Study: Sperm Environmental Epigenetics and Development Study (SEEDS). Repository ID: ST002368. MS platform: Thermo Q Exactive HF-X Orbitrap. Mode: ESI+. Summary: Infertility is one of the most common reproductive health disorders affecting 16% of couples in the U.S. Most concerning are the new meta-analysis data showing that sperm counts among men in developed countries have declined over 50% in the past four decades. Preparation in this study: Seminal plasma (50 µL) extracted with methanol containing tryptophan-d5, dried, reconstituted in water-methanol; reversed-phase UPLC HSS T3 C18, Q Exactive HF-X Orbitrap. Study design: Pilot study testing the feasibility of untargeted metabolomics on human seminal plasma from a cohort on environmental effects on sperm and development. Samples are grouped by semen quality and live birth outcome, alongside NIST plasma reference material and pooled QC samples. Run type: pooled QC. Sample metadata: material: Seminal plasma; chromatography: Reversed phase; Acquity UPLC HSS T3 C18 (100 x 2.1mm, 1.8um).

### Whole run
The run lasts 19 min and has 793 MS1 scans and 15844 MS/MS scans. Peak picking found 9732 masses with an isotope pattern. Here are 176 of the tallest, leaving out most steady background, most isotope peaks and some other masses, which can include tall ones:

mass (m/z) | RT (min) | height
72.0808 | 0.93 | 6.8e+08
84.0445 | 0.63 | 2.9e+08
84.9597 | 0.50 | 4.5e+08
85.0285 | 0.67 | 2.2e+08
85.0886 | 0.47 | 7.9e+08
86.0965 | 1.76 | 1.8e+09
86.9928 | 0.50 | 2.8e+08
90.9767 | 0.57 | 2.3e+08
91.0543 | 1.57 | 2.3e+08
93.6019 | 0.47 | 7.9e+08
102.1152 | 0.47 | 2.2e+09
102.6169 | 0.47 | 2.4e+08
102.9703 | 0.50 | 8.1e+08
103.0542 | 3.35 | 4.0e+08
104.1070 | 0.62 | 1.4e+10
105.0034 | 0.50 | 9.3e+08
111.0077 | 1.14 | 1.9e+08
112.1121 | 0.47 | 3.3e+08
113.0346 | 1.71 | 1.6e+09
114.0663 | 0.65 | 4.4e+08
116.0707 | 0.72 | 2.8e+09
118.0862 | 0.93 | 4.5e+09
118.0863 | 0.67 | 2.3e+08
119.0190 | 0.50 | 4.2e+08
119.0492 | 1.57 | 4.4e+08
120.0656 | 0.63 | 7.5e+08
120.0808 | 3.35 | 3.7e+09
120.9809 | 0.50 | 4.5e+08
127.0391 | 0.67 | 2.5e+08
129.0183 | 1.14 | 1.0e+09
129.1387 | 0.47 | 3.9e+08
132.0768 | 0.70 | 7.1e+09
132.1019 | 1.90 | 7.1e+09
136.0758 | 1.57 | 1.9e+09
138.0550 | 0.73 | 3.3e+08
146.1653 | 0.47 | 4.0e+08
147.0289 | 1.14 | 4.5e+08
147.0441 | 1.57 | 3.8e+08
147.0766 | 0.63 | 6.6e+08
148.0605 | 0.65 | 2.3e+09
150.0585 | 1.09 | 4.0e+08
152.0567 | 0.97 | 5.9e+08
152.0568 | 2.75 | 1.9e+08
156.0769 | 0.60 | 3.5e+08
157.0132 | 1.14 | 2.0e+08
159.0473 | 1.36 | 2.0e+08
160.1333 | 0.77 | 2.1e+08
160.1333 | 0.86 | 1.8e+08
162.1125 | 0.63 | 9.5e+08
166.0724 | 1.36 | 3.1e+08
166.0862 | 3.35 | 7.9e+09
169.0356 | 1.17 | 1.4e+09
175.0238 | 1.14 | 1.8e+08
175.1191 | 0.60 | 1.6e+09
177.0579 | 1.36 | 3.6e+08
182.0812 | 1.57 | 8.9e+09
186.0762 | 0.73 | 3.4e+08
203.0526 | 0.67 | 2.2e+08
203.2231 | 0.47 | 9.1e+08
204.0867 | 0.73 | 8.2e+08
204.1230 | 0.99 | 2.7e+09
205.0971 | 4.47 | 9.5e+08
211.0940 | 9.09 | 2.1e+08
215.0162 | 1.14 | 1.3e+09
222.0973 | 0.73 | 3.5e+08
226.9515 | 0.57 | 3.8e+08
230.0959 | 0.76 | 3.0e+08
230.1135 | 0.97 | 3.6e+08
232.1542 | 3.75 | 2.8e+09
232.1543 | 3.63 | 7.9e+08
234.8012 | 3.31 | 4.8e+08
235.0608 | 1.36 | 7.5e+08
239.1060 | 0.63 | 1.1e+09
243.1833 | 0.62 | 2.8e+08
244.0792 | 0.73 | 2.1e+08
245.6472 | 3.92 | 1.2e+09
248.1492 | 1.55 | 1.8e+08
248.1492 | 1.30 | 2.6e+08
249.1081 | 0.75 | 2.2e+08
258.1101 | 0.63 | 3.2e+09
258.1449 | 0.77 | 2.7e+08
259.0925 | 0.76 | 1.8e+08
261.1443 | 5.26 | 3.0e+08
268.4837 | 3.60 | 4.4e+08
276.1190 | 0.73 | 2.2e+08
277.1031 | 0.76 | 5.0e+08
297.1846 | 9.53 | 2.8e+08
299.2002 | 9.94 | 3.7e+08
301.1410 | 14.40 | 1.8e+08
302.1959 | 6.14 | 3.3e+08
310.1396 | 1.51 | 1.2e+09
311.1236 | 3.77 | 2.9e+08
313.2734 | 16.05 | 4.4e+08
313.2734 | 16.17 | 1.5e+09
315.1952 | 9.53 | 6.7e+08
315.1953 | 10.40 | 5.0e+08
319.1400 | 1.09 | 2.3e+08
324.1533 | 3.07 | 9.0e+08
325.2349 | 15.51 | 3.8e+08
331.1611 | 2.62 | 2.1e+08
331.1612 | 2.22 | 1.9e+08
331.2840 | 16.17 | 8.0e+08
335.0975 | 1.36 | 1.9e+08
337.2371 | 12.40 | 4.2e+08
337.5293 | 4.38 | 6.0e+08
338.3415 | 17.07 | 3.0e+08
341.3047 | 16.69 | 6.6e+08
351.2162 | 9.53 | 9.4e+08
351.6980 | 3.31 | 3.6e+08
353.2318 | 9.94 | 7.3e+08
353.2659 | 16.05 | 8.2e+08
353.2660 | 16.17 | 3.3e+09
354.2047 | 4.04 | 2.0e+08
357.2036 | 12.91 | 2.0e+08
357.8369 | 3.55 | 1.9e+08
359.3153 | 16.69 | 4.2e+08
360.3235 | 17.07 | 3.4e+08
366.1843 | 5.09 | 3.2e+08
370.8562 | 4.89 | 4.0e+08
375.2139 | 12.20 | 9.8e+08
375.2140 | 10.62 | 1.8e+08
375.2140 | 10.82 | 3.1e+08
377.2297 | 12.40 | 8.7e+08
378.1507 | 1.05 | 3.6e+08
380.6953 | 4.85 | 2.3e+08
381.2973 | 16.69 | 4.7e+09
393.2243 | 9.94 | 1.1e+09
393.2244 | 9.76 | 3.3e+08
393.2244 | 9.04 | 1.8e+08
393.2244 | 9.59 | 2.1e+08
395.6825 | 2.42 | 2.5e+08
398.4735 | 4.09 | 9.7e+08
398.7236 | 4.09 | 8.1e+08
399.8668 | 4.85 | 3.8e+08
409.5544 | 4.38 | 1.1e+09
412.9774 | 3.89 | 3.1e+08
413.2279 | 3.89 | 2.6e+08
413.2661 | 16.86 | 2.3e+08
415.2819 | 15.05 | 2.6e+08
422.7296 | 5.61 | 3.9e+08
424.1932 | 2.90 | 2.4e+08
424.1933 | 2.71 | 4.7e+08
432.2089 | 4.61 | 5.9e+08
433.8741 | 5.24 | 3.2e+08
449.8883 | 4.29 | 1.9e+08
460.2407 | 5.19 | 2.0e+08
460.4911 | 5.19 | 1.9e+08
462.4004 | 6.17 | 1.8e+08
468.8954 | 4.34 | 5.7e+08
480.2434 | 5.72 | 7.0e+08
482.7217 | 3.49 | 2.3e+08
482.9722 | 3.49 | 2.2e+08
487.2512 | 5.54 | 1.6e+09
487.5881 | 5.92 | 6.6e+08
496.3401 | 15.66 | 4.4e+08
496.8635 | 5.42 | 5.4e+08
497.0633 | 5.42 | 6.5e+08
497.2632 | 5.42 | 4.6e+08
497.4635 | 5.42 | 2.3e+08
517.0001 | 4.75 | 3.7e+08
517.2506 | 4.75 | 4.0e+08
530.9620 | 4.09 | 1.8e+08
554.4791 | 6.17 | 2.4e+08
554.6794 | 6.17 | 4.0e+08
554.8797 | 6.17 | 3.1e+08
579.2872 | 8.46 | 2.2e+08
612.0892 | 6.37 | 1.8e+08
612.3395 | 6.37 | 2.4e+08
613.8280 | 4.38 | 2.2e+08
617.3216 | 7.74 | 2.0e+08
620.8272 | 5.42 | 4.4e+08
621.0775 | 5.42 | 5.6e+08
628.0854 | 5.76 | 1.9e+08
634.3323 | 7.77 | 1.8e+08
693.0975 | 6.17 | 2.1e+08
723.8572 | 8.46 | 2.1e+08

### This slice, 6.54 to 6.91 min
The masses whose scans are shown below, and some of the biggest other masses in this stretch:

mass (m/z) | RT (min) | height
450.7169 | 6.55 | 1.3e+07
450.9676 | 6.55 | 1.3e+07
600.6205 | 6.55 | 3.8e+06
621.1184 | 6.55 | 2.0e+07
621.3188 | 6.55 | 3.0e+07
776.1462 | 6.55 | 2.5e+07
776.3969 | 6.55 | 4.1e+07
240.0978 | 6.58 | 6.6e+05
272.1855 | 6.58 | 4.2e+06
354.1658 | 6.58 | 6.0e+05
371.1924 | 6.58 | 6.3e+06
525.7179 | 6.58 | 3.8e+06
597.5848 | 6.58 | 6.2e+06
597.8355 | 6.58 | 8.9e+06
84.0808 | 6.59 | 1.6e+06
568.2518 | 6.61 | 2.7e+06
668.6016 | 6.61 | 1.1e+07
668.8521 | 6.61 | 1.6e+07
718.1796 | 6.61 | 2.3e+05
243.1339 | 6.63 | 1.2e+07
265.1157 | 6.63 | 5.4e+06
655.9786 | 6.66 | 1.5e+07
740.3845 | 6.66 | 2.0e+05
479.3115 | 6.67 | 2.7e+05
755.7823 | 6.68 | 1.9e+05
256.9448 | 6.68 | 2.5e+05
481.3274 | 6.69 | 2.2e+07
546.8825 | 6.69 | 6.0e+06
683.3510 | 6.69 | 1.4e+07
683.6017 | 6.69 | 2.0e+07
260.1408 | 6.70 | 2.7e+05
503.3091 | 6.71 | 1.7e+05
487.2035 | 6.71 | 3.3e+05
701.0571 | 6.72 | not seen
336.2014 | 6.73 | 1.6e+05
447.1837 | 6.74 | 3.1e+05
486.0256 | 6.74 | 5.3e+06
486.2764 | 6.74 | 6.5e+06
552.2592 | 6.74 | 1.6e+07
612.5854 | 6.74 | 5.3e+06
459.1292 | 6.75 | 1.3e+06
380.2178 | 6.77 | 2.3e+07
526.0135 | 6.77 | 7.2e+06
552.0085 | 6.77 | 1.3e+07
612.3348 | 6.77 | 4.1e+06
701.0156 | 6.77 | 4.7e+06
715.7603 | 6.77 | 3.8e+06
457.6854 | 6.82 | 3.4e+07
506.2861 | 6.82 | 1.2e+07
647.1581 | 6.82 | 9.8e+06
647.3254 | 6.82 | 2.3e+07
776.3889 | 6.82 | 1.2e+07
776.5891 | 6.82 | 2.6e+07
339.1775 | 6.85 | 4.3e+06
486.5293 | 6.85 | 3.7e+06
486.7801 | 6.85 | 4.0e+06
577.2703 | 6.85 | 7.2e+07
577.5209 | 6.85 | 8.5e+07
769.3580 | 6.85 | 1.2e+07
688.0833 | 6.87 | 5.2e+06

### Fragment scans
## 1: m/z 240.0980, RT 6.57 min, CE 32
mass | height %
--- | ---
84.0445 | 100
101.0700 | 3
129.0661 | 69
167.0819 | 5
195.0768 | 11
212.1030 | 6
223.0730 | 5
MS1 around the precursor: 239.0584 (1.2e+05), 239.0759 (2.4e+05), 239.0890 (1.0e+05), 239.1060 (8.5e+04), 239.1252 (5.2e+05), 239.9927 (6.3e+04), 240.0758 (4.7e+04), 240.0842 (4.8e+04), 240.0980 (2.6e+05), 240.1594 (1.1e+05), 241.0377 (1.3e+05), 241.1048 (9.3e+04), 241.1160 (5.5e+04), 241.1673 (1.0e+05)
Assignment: The ion is C10H14N3O4+. Likely class: Carboxylic acids and derivatives.
Peak formulas, by exact mass: 84.0445 C4H6NO+ loss of C6H8N2O3 | 129.0661 C5H9N2O2+ loss of C5H5NO2 | 167.0819 C8H11N2O2+ loss of C2H3NO2 | 195.0768 C9H11N2O3+ loss of CH3NO | 212.1030 C9H14N3O3+ loss of CO

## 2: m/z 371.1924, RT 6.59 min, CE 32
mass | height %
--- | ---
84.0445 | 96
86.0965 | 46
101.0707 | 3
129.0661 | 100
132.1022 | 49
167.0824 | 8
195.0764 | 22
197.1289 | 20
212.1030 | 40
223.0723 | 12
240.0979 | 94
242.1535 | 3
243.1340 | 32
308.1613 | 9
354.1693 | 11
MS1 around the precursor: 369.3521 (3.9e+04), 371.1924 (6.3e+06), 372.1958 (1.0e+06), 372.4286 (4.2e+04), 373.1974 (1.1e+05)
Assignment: C16H27N4O6+; most likely C16H26N4O6 as [M+H]+. No structure assigned.
Chance of each structure for C16H26N4O6 [M+H]+: CC(C)CC(NC(=O)C(CCC(N)=O)NC(=O)C1CCC(=O)N1)C(=O)O (in silico), p=9% | CCC(C)C(NC(=O)C(CCC(N)=O)NC(=O)C1CCC(=O)N1)C(=O)O (in silico), p=3% | something else, p=88%
Peak formulas, by exact mass: 84.0445 C4H6NO+ | 86.0965 C5H12N+ | 129.0661 C5H9N2O2+ | 132.1022 C6H14NO2+ | 167.0824 C8H11N2O2+ | 195.0764 C9H11N2O3+ loss of C7H16N2O3 | 197.1289 C10H17N2O2+ loss of C6H10N2O4 | 212.1030 C9H14N3O3+ loss of C7H13NO3 | 223.0723 C10H11N2O4+ loss of C6H16N2O2 | 240.0979 C10H14N3O4+ loss of C6H13NO2 | 243.1340 C11H19N2O4+ loss of C5H8N2O2 | 308.1613 C15H22N3O4+ loss of CH5NO2

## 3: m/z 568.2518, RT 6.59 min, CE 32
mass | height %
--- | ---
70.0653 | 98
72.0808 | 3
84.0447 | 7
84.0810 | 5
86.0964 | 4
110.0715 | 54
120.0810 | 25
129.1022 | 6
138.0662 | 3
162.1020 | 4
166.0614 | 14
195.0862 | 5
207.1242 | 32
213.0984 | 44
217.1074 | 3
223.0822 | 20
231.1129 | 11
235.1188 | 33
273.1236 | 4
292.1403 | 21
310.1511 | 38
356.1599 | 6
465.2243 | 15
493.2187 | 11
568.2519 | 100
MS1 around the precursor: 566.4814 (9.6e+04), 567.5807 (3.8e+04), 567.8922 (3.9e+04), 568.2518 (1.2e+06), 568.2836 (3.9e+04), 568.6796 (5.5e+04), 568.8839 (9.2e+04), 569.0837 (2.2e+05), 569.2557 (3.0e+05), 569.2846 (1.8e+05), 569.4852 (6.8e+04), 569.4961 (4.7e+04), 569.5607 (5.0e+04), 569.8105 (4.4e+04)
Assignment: C27H34N7O7+; most likely C27H33N7O7 as [M+H]+. No structure assigned. Likely class: Polypeptides.
Chance of each structure for C27H33N7O7 [M+H]+: O=C(O)CNC(=O)C(Cc1cnc[nH]1)NC(=O)C1CCCN1C(=O)C(Cc1ccccc1)NC(=O)C1CCC(=O)N1 (in silico), p=22% | something else, p=78%
Peak formulas, by exact mass: 70.0653 C4H8N+ | 84.0447 C4H6NO+ | 84.0810 C5H10N+ | 86.0964 C5H12N+ | 110.0715 C5H8N3+ | 120.0810 C8H10N+ | 129.1022 C6H13N2O+ | 166.0614 C7H8N3O2+ | 195.0862 C7H15O6+ | 207.1242 C10H15N4O+ | 213.0984 C8H13N4O3+ | 231.1129 C13H15N2O2+ | 235.1188 C11H15N4O2+ | 273.1236 C15H17N2O3+ | 310.1511 C13H20N5O4+ | 356.1599 C19H22N3O4+ | 465.2243 C24H29N6O4+ loss of C3H5NO3 | 493.2187 C25H29N6O5+ loss of C2H5NO2 | 568.2519 C27H34N7O7+ (precursor)

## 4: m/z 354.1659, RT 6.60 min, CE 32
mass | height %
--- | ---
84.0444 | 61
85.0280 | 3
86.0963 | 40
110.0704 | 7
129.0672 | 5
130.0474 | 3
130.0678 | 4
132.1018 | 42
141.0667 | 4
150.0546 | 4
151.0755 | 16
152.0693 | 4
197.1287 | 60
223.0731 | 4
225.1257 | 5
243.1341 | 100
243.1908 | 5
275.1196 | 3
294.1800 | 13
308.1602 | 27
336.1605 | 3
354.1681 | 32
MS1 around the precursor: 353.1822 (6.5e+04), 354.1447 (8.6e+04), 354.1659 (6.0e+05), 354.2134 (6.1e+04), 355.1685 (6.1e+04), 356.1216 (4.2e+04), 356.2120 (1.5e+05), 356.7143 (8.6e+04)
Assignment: Appears at about the same time as scan 2, and the two masses fit one molecule, C16H26N4O6, as [M+H]+ there and [M+H-NH3]+ here. So this ion is probably C16H24N3O6+.
Peak formulas, by exact mass: 84.0444 C4H6NO+ | 86.0963 C5H12N+ | 110.0704 C5H8N3+ | 132.1018 C6H14NO2+ | 141.0667 C6H9N2O2+ | 151.0755 C9H11O2+ | 197.1287 C10H17N2O2+ loss of C6H7NO4 | 243.1341 C11H19N2O4+ loss of C5H5NO2 | 308.1602 C15H22N3O4+ loss of CH2O2 | 354.1681 C16H24N3O6+ (precursor)

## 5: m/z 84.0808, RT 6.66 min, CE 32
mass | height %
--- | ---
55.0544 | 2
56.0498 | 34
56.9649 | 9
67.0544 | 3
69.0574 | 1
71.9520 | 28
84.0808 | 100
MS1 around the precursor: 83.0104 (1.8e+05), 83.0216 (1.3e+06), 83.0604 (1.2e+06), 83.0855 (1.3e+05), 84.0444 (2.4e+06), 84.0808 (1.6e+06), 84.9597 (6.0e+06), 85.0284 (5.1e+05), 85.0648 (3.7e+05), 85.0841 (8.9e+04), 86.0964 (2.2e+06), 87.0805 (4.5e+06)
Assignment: The ion is C5H10N+. This scan alone may not settle the call. The spectrum may be mixed.

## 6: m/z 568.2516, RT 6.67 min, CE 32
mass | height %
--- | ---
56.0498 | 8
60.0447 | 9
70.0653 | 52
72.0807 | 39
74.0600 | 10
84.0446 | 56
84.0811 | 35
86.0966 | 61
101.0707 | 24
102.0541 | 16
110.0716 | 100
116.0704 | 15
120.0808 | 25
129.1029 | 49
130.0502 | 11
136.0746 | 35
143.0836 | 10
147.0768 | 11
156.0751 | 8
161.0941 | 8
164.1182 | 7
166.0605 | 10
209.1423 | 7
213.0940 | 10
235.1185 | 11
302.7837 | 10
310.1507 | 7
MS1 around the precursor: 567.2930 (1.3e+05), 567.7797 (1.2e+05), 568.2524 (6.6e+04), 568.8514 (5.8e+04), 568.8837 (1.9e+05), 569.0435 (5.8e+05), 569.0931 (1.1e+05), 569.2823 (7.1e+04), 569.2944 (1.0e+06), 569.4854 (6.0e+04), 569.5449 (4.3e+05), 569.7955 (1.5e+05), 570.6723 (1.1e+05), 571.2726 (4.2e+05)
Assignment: C27H34N7O7+; most likely C27H33N7O7 as [M+H]+. No structure assigned. Likely class: Polypeptides. This scan alone may not settle the call. The spectrum may be mixed.
Chance of each structure for C27H33N7O7 [M+H]+: O=C(O)CNC(=O)C(Cc1cnc[nH]1)NC(=O)C1CCCN1C(=O)C(Cc1ccccc1)NC(=O)C1CCC(=O)N1 (in silico), p=20% | something else, p=80%
Peak formulas, by exact mass: 56.0498 C3H6N+ | 60.0447 C2H6NO+ | 70.0653 C4H8N+ | 72.0807 C4H10N+ | 74.0600 C3H8NO+ | 84.0446 C4H6NO+ | 84.0811 C5H10N+ | 86.0966 C5H12N+ | 101.0707 C4H9N2O+ | 102.0541 C4H8NO2+ | 110.0716 C5H8N3+ | 116.0704 C5H10NO2+ | 120.0808 C8H10N+ | 129.1029 C6H13N2O+ | 130.0502 C5H8NO3+ | 136.0746 C6H8N4+• | 147.0768 C5H11N2O3+ | 164.1182 C9H14N3+ | 166.0605 C7H8N3O2+ | 310.1507 C13H20N5O4+

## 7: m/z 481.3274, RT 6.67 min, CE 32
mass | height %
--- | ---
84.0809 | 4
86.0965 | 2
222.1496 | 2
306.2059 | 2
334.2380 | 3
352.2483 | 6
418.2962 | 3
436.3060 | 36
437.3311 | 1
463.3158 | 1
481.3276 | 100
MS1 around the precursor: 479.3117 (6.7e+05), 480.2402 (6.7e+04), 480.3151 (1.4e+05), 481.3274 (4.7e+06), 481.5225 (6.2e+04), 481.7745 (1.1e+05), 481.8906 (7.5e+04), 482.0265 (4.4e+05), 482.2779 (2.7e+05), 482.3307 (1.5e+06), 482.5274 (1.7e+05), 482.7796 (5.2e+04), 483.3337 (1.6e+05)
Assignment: Best ion formula, uncertain: C26H45N2O6+.
Peak formulas, by exact mass: 84.0809 C5H10N+ | 86.0965 C5H12N+ | 222.1496 C13H20NO2+ | 306.2059 C18H28NO3+ loss of C8H17NO3 | 334.2380 C20H32NO3+ loss of C6H13NO3 | 352.2483 C20H34NO4+ loss of C6H11NO2 | 418.2962 C25H40NO4+ loss of CH5NO2 | 436.3060 C25H42NO5+ loss of CH3NO | 481.3276 C26H45N2O6+ (precursor)

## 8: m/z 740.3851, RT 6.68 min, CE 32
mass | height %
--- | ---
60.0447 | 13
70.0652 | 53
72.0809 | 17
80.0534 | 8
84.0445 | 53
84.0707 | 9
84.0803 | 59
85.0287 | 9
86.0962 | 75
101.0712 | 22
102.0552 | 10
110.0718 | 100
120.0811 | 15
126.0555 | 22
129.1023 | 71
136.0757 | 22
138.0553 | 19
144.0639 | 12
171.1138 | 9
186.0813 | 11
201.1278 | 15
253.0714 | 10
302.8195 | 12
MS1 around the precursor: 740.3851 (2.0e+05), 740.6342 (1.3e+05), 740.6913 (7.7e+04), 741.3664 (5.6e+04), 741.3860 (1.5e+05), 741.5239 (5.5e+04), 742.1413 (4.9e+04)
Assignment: By mass alone: 138.0553 C7H8NO2+, 136.0757 C8H10NO+, 129.1023 C6H13N2O+, 126.0555 C6H8NO2+, 120.0811 C8H10N+, 110.0718 C5H8N3+, 102.0552 C4H8NO2+, 101.0712 C4H9N2O+, 86.0962 C5H12N+, 85.0287 C4H5O2+, 84.0803 C5H10N+, 84.0445 C4H6NO+, 72.0809 C4H10N+, 70.0652 C4H8N+, 60.0447 C2H6NO+. Commonly read as 136.0757 (tyrosine immonium), 120.0811 (phenylalanine immonium), 110.0718 (histidine immonium), though other structures fit. The spectrum may be mixed.

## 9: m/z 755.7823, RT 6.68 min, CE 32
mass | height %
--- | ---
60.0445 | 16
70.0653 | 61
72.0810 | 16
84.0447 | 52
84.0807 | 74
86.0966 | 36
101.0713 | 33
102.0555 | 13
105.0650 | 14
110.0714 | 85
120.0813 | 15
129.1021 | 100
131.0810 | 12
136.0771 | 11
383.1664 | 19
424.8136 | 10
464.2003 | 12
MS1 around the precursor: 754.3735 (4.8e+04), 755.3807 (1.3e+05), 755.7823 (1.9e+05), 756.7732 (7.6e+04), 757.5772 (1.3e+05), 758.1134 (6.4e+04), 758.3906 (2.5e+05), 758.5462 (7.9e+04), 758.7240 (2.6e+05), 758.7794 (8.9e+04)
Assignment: By mass alone: 131.0810 C5H11N2O2+, 129.1021 C6H13N2O+, 120.0813 C8H10N+, 110.0714 C5H8N3+, 102.0555 C4H8NO2+, 101.0713 C4H9N2O+, 86.0966 C5H12N+, 84.0807 C5H10N+, 84.0447 C4H6NO+, 72.0810 C4H10N+, 70.0653 C4H8N+, 60.0445 C2H6NO+. Commonly read as 120.0813 (phenylalanine immonium), 110.0714 (histidine immonium), 86.0966 (leucine or isoleucine immonium), though other structures fit.

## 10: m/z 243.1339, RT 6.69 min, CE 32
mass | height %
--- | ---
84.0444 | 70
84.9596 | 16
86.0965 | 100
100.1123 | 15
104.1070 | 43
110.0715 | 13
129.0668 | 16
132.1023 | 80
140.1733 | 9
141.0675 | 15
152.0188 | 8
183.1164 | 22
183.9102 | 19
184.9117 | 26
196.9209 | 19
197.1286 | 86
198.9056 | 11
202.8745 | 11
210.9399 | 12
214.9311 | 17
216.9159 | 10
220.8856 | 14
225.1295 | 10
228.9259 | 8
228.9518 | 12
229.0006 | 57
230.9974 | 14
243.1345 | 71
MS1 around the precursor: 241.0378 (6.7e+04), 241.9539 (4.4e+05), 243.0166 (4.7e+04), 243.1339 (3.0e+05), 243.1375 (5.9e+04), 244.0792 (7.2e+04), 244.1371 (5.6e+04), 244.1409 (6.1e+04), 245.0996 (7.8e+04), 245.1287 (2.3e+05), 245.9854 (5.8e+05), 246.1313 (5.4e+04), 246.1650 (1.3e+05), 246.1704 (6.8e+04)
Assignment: C11H19N2O4+; most likely C11H18N2O4 as [M+H]+. No structure assigned. Likely class: Carboxylic acids and derivatives.
Chance of each structure for C11H18N2O4 [M+H]+: Pyroglutamylleucine, CC(C)CC(NC(=O)C1CCC(=O)N1)C(=O)O, p=15% | PyroglutamylIsoleucine, CCC(C)C(NC(=O)C1CCC(=O)N1)C(=O)O, p=5% | something else, p=80%
Peak formulas, by exact mass: 84.0444 C4H6NO+ loss of C7H13NO3 | 86.0965 C5H12N+ loss of C6H7NO4 | 100.1123 C6H14N+ loss of C5H5NO4 | 104.1070 C5H14NO+ loss of C6H5NO3 | 129.0668 C5H9N2O2+ loss of C6H10O2 | 132.1023 C6H14NO2+ loss of C5H5NO2 | 197.1286 C10H17N2O2+ loss of CH2O2 | 243.1345 C11H19N2O4+ (precursor)

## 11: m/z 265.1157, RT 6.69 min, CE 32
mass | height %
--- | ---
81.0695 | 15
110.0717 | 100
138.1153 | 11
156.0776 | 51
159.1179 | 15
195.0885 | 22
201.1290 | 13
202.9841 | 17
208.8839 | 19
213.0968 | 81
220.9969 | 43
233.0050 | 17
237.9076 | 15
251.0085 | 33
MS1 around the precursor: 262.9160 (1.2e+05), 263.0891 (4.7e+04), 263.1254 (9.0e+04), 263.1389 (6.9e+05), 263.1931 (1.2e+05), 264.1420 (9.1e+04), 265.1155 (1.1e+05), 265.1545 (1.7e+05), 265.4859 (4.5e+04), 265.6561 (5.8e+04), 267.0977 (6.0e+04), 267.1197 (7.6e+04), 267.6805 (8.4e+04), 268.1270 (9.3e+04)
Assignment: Elutes with scan 10, and together they fit one molecule, C11H18N2O4, as [M+H]+ there and [M+Na]+ here. The ion is then C11H18N2NaO4+.

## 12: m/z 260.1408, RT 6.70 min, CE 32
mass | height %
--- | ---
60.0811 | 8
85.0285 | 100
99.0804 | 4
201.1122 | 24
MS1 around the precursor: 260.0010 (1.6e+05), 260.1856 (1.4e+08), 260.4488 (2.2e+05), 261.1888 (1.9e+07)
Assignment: By mass alone: 85.0285 C4H5O2+, 60.0811 C3H10N+. Commonly read as 85.0285 (the acylcarnitine marker), though other structures fit. Tentative formulas, best first: C12H23NO3P+, score 0.53. The first would be C12H22NO3P as [M+H]+. The spectrum may be mixed.

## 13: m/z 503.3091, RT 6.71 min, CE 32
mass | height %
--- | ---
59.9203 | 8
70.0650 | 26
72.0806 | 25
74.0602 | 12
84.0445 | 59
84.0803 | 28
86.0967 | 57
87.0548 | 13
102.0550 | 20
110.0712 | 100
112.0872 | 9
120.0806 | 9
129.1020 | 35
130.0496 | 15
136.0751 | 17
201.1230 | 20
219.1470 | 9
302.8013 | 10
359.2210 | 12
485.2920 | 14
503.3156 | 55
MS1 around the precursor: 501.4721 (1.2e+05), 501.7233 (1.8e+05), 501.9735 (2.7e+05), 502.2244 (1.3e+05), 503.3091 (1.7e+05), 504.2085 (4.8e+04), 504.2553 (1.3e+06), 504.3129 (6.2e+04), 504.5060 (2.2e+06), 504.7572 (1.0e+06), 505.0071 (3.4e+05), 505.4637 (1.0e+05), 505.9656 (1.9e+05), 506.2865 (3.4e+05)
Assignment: By mass alone: 130.0496 C5H8NO3+, 129.1020 C6H13N2O+, 120.0806 C8H10N+, 112.0872 C5H10N3+, 110.0712 C5H8N3+, 102.0550 C4H8NO2+, 87.0548 C3H7N2O+, 86.0967 C5H12N+, 84.0803 C5H10N+, 84.0445 C4H6NO+, 74.0602 C3H8NO+, 72.0806 C4H10N+, 70.0650 C4H8N+. Commonly read as 110.0712 (histidine immonium), 86.0967 (leucine or isoleucine immonium), 84.0803 (lysine or pipecolate immonium), though other structures fit.

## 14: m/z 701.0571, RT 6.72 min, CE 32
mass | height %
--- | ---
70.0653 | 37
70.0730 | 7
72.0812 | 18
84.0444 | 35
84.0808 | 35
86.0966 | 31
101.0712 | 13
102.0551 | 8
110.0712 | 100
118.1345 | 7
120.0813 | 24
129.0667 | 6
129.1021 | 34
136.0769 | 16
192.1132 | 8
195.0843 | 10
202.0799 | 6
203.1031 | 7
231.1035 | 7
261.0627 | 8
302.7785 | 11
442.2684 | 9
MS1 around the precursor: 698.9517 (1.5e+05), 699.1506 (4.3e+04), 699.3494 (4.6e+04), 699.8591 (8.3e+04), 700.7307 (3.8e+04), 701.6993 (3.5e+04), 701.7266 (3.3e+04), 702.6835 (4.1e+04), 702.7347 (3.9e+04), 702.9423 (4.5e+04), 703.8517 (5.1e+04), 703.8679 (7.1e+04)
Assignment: By mass alone: 129.1021 C6H13N2O+, 120.0813 C8H10N+, 118.1345 C5H16N3+, 110.0712 C5H8N3+, 102.0551 C4H8NO2+, 101.0712 C4H9N2O+, 86.0966 C5H12N+, 84.0808 C5H10N+, 84.0444 C4H6NO+, 72.0812 C4H10N+, 70.0653 C4H8N+. Commonly read as 120.0813 (phenylalanine immonium), 110.0712 (histidine immonium), 86.0966 (leucine or isoleucine immonium), though other structures fit. Tentative formulas, best first: C35H19BrFN6O5+, score 0.21.

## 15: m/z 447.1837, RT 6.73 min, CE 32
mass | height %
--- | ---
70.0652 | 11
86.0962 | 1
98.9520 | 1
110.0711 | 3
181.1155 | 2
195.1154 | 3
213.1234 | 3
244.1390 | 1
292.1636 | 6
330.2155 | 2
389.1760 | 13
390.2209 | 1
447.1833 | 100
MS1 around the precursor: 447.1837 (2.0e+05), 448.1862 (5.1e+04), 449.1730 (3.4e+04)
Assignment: By mass alone: 110.0711 C5H8N3+, 86.0962 C5H12N+, 70.0652 C4H8N+. Commonly read as 110.0711 (histidine immonium), 70.0652 (proline immonium), though other structures fit.

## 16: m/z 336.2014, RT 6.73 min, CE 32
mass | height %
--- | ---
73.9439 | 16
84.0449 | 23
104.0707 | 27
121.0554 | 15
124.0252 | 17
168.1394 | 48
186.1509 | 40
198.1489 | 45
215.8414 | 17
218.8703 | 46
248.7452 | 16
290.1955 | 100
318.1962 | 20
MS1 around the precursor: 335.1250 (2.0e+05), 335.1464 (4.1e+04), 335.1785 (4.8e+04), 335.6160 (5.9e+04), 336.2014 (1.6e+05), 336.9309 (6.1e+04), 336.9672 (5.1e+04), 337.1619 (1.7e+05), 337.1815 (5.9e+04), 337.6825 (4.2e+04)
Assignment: Neutral losses: CH2O2 to 290.1955. By mass alone: 104.0707 C4H10NO2+, 84.0449 C4H6NO+. Commonly read as 84.0449 (glutamate or glutamine fragment), though other structures fit.

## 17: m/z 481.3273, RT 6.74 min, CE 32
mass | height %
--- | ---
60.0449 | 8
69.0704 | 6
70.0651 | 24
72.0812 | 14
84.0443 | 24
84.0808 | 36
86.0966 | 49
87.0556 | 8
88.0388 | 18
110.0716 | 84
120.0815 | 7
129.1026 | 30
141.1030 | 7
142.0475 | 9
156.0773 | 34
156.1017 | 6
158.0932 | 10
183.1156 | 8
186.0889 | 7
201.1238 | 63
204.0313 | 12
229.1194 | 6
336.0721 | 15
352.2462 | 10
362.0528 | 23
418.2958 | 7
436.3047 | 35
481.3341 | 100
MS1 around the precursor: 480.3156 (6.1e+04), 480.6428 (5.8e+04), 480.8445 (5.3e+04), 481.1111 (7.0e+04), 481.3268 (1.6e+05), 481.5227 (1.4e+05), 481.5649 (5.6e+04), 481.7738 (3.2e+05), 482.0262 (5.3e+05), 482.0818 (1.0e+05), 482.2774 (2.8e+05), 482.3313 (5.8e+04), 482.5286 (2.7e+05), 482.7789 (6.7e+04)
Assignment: By mass alone: 156.1017 C8H14NO2+, 156.0773 C6H10N3O2+, 141.1030 C7H13N2O+, 129.1026 C6H13N2O+, 110.0716 C5H8N3+, 88.0388 C3H6NO2+, 87.0556 C3H7N2O+, 86.0966 C5H12N+, 84.0808 C5H10N+, 84.0443 C4H6NO+, 72.0812 C4H10N+, 70.0651 C4H8N+, 69.0704 C5H9+, 60.0449 C2H6NO+. Commonly read as 110.0716 (histidine immonium), 86.0966 (leucine or isoleucine immonium), 84.0808 (lysine or pipecolate immonium), though other structures fit. The spectrum may be mixed.

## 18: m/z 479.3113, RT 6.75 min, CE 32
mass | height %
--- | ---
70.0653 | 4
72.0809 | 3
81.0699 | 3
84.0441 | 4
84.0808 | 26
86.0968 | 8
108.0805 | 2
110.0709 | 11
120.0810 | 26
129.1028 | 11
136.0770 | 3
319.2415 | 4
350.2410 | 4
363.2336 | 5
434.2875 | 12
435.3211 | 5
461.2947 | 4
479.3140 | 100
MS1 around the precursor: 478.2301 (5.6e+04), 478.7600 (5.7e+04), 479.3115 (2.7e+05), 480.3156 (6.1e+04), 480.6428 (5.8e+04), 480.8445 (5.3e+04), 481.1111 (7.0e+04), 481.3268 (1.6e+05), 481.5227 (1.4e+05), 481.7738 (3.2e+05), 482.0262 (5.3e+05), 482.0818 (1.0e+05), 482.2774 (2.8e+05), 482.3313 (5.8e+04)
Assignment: The ion is C26H43N2O6+. This scan alone may not settle the call.
Peak formulas, by exact mass: 70.0653 C4H8N+ | 72.0809 C4H10N+ | 81.0699 C6H9+ | 84.0441 C4H6NO+ | 84.0808 C5H10N+ | 86.0968 C5H12N+ | 108.0805 C7H10N+ | 120.0810 C8H10N+ | 129.1028 C6H13N2O+ | 319.2415 C24H31+ | 435.3211 C25H43N2O4+ loss of CO2 | 479.3140 C26H43N2O6+ (precursor)

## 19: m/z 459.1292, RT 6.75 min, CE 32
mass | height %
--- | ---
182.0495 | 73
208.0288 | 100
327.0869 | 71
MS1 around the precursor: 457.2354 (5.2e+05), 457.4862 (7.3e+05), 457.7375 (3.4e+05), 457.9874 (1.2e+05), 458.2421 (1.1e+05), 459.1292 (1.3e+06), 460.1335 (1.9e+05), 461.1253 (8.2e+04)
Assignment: Likely CSc1nc(NC(=O)NC(C(=O)O)C(C)O)c2ncn(C3OC(CO)C(O)C3O)c2n1 (C16H22N6O8S, [M+H]+). Likely class: Purine nucleosides.
Chance of each structure for C16H22N6O8S [M+H]+: CSc1nc(NC(=O)NC(C(=O)O)C(C)O)c2ncn(C3OC(CO)C(O)C3O)c2n1, p=74% | something else, p=26%
Peak formulas, by exact mass: 182.0495 C6H8N5S+ | 208.0288 C7H6N5OS+ | 327.0869 C11H15N6O4S+ (*n1cnc2c(NC(=O)NC(C(=O)O)C(C)O)nc(SC)nc21)

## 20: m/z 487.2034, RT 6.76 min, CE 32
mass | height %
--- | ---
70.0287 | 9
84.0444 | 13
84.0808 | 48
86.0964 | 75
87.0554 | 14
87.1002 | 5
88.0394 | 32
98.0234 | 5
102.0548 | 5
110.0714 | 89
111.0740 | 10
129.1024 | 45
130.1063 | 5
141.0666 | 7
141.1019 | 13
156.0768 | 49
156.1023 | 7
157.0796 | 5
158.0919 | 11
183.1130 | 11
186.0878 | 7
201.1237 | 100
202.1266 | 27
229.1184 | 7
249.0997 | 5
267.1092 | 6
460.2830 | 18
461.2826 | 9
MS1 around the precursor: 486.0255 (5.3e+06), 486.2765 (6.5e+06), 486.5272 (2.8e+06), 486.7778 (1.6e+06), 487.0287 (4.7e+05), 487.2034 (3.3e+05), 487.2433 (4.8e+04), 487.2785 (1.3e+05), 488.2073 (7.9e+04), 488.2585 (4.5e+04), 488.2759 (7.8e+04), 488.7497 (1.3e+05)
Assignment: C20H31N4O10+; most likely C20H30N4O10 as [M+H]+. No structure assigned. This scan alone may not settle the call. The spectrum may be mixed.
Peak formulas, by exact mass: 70.0287 C3H4NO+ | 84.0444 C4H6NO+ | 84.0808 C5H10N+ | 86.0964 C5H12N+ | 87.0554 C3H7N2O+ | 88.0394 C3H6NO2+ | 98.0234 C4H4NO2+ | 102.0548 C4H8NO2+ | 110.0714 C5H8N3+ | 129.1024 C6H13N2O+ | 141.0666 C6H9N2O2+ | 141.1019 C7H13N2O+ | 156.0768 C6H10N3O2+ | 156.1023 C8H14NO2+ | 158.0919 C6H12N3O2+ | 183.1130 C9H15N2O2+ | 186.0878 C7H12N3O3+ | 201.1237 C9H17N2O3+ | 229.1184 C10H17N2O4+ | 267.1092 C11H15N4O4+

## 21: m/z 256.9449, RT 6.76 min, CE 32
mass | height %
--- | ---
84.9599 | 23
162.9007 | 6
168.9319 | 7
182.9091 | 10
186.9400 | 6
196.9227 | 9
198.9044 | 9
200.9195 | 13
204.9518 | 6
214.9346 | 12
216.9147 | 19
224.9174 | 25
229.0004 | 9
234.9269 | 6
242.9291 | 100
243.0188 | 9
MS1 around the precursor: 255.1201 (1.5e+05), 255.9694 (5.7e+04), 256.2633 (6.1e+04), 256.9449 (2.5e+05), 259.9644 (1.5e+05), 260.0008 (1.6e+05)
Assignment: Reads as inorganic or metal-containing ion.

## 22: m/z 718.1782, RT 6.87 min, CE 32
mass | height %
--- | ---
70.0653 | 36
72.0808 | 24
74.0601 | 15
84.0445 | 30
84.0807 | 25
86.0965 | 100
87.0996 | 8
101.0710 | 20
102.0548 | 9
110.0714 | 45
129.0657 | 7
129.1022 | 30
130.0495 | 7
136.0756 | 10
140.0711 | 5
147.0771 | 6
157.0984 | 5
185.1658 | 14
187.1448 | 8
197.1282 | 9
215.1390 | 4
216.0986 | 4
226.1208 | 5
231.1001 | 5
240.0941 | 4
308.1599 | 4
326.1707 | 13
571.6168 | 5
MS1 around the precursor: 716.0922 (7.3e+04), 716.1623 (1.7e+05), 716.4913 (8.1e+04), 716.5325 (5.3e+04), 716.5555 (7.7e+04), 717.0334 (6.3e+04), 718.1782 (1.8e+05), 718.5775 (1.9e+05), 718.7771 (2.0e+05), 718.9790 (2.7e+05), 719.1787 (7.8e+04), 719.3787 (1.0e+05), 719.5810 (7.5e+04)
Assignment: By mass alone: 147.0771 C5H11N2O3+, 136.0756 C8H10NO+, 130.0495 C5H8NO3+, 129.1022 C6H13N2O+, 129.0657 C5H9N2O2+, 110.0714 C5H8N3+, 102.0548 C4H8NO2+, 101.0710 C4H9N2O+, 86.0965 C5H12N+, 84.0807 C5H10N+, 84.0445 C4H6NO+, 74.0601 C3H8NO+, 72.0808 C4H10N+, 70.0653 C4H8N+. Commonly read as 110.0714 (histidine immonium), 86.0965 (leucine or isoleucine immonium), 84.0807 (lysine or pipecolate immonium), though other structures fit. Tentative formulas, best first: C24H36N3O22+, score 0.18. The spectrum may be mixed.

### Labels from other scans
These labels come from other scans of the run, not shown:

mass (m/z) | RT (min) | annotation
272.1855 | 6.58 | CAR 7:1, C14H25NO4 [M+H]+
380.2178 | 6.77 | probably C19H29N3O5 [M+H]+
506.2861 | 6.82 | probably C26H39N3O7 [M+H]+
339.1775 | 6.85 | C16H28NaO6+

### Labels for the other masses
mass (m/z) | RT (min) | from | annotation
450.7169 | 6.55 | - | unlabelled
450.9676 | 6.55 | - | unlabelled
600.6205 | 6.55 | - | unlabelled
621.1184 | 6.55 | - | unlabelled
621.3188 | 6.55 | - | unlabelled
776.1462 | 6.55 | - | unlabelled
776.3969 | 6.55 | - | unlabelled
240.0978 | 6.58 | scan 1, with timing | C10H14N3O4+, probably an in-source fragment of the molecule that gives 371.1924 (C16H26N4O6)
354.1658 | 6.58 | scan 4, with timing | probably [M+H-NH3]+ of the molecule that gives 371.1924 (C16H26N4O6)
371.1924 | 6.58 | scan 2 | probably C16H26N4O6 [M+H]+
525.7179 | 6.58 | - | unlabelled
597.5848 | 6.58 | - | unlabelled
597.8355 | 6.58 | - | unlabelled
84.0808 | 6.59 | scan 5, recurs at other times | probably C5H10N+ (the spectrum may be mixed) (perhaps background, or a peak's tail)
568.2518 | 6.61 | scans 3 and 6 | probably C27H33N7O7 [M+H]+
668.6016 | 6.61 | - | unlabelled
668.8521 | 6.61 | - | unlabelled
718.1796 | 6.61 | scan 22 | unlabelled
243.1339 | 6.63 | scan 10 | probably C11H18N2O4 [M+H]+
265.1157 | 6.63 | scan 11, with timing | probably [M+Na]+ of the molecule that gives 243.1339 (C11H18N2O4)
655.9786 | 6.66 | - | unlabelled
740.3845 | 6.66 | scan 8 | unlabelled
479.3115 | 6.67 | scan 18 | probably C26H43N2O6+
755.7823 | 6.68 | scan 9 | unlabelled
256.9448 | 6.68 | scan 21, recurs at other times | probably an inorganic or metal-containing ion (perhaps background, or a peak's tail)
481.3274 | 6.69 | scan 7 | tentatively C26H45N2O6+
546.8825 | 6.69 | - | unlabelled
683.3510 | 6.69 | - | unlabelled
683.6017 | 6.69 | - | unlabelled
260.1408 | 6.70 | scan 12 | unlabelled
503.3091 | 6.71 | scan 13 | unlabelled
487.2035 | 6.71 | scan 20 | probably C20H30N4O10 [M+H]+ (the spectrum may be mixed)
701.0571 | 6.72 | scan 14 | unlabelled
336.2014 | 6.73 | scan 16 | unlabelled
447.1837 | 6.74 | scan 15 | unlabelled
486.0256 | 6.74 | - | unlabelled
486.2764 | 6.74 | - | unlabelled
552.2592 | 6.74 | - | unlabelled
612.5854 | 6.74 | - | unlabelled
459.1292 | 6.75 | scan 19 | likely CSc1nc(NC(=O)NC(C(=O)O)C(C)O)c2ncn(C3OC(CO)C(O)C3O)c2n1, C16H22N6O8S [M+H]+
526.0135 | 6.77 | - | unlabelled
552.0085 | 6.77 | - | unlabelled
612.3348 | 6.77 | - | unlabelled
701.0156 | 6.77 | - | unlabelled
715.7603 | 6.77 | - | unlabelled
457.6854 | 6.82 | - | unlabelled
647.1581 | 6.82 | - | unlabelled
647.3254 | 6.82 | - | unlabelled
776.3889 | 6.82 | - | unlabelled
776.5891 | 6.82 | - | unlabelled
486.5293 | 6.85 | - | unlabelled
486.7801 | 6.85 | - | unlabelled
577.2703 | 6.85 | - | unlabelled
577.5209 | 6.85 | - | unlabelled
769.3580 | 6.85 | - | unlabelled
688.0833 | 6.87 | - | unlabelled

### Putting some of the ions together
- At 6.58 min, 3 masses probably come from one molecule, C16H26N4O6: 371.1924 [M+H]+, 354.1658 [M+H-NH3]+ and 240.0978 fragment.
- At 6.63 min, 2 masses probably come from one molecule, C11H18N2O4: 243.1339 [M+H]+ and 265.1157 [M+Na]+.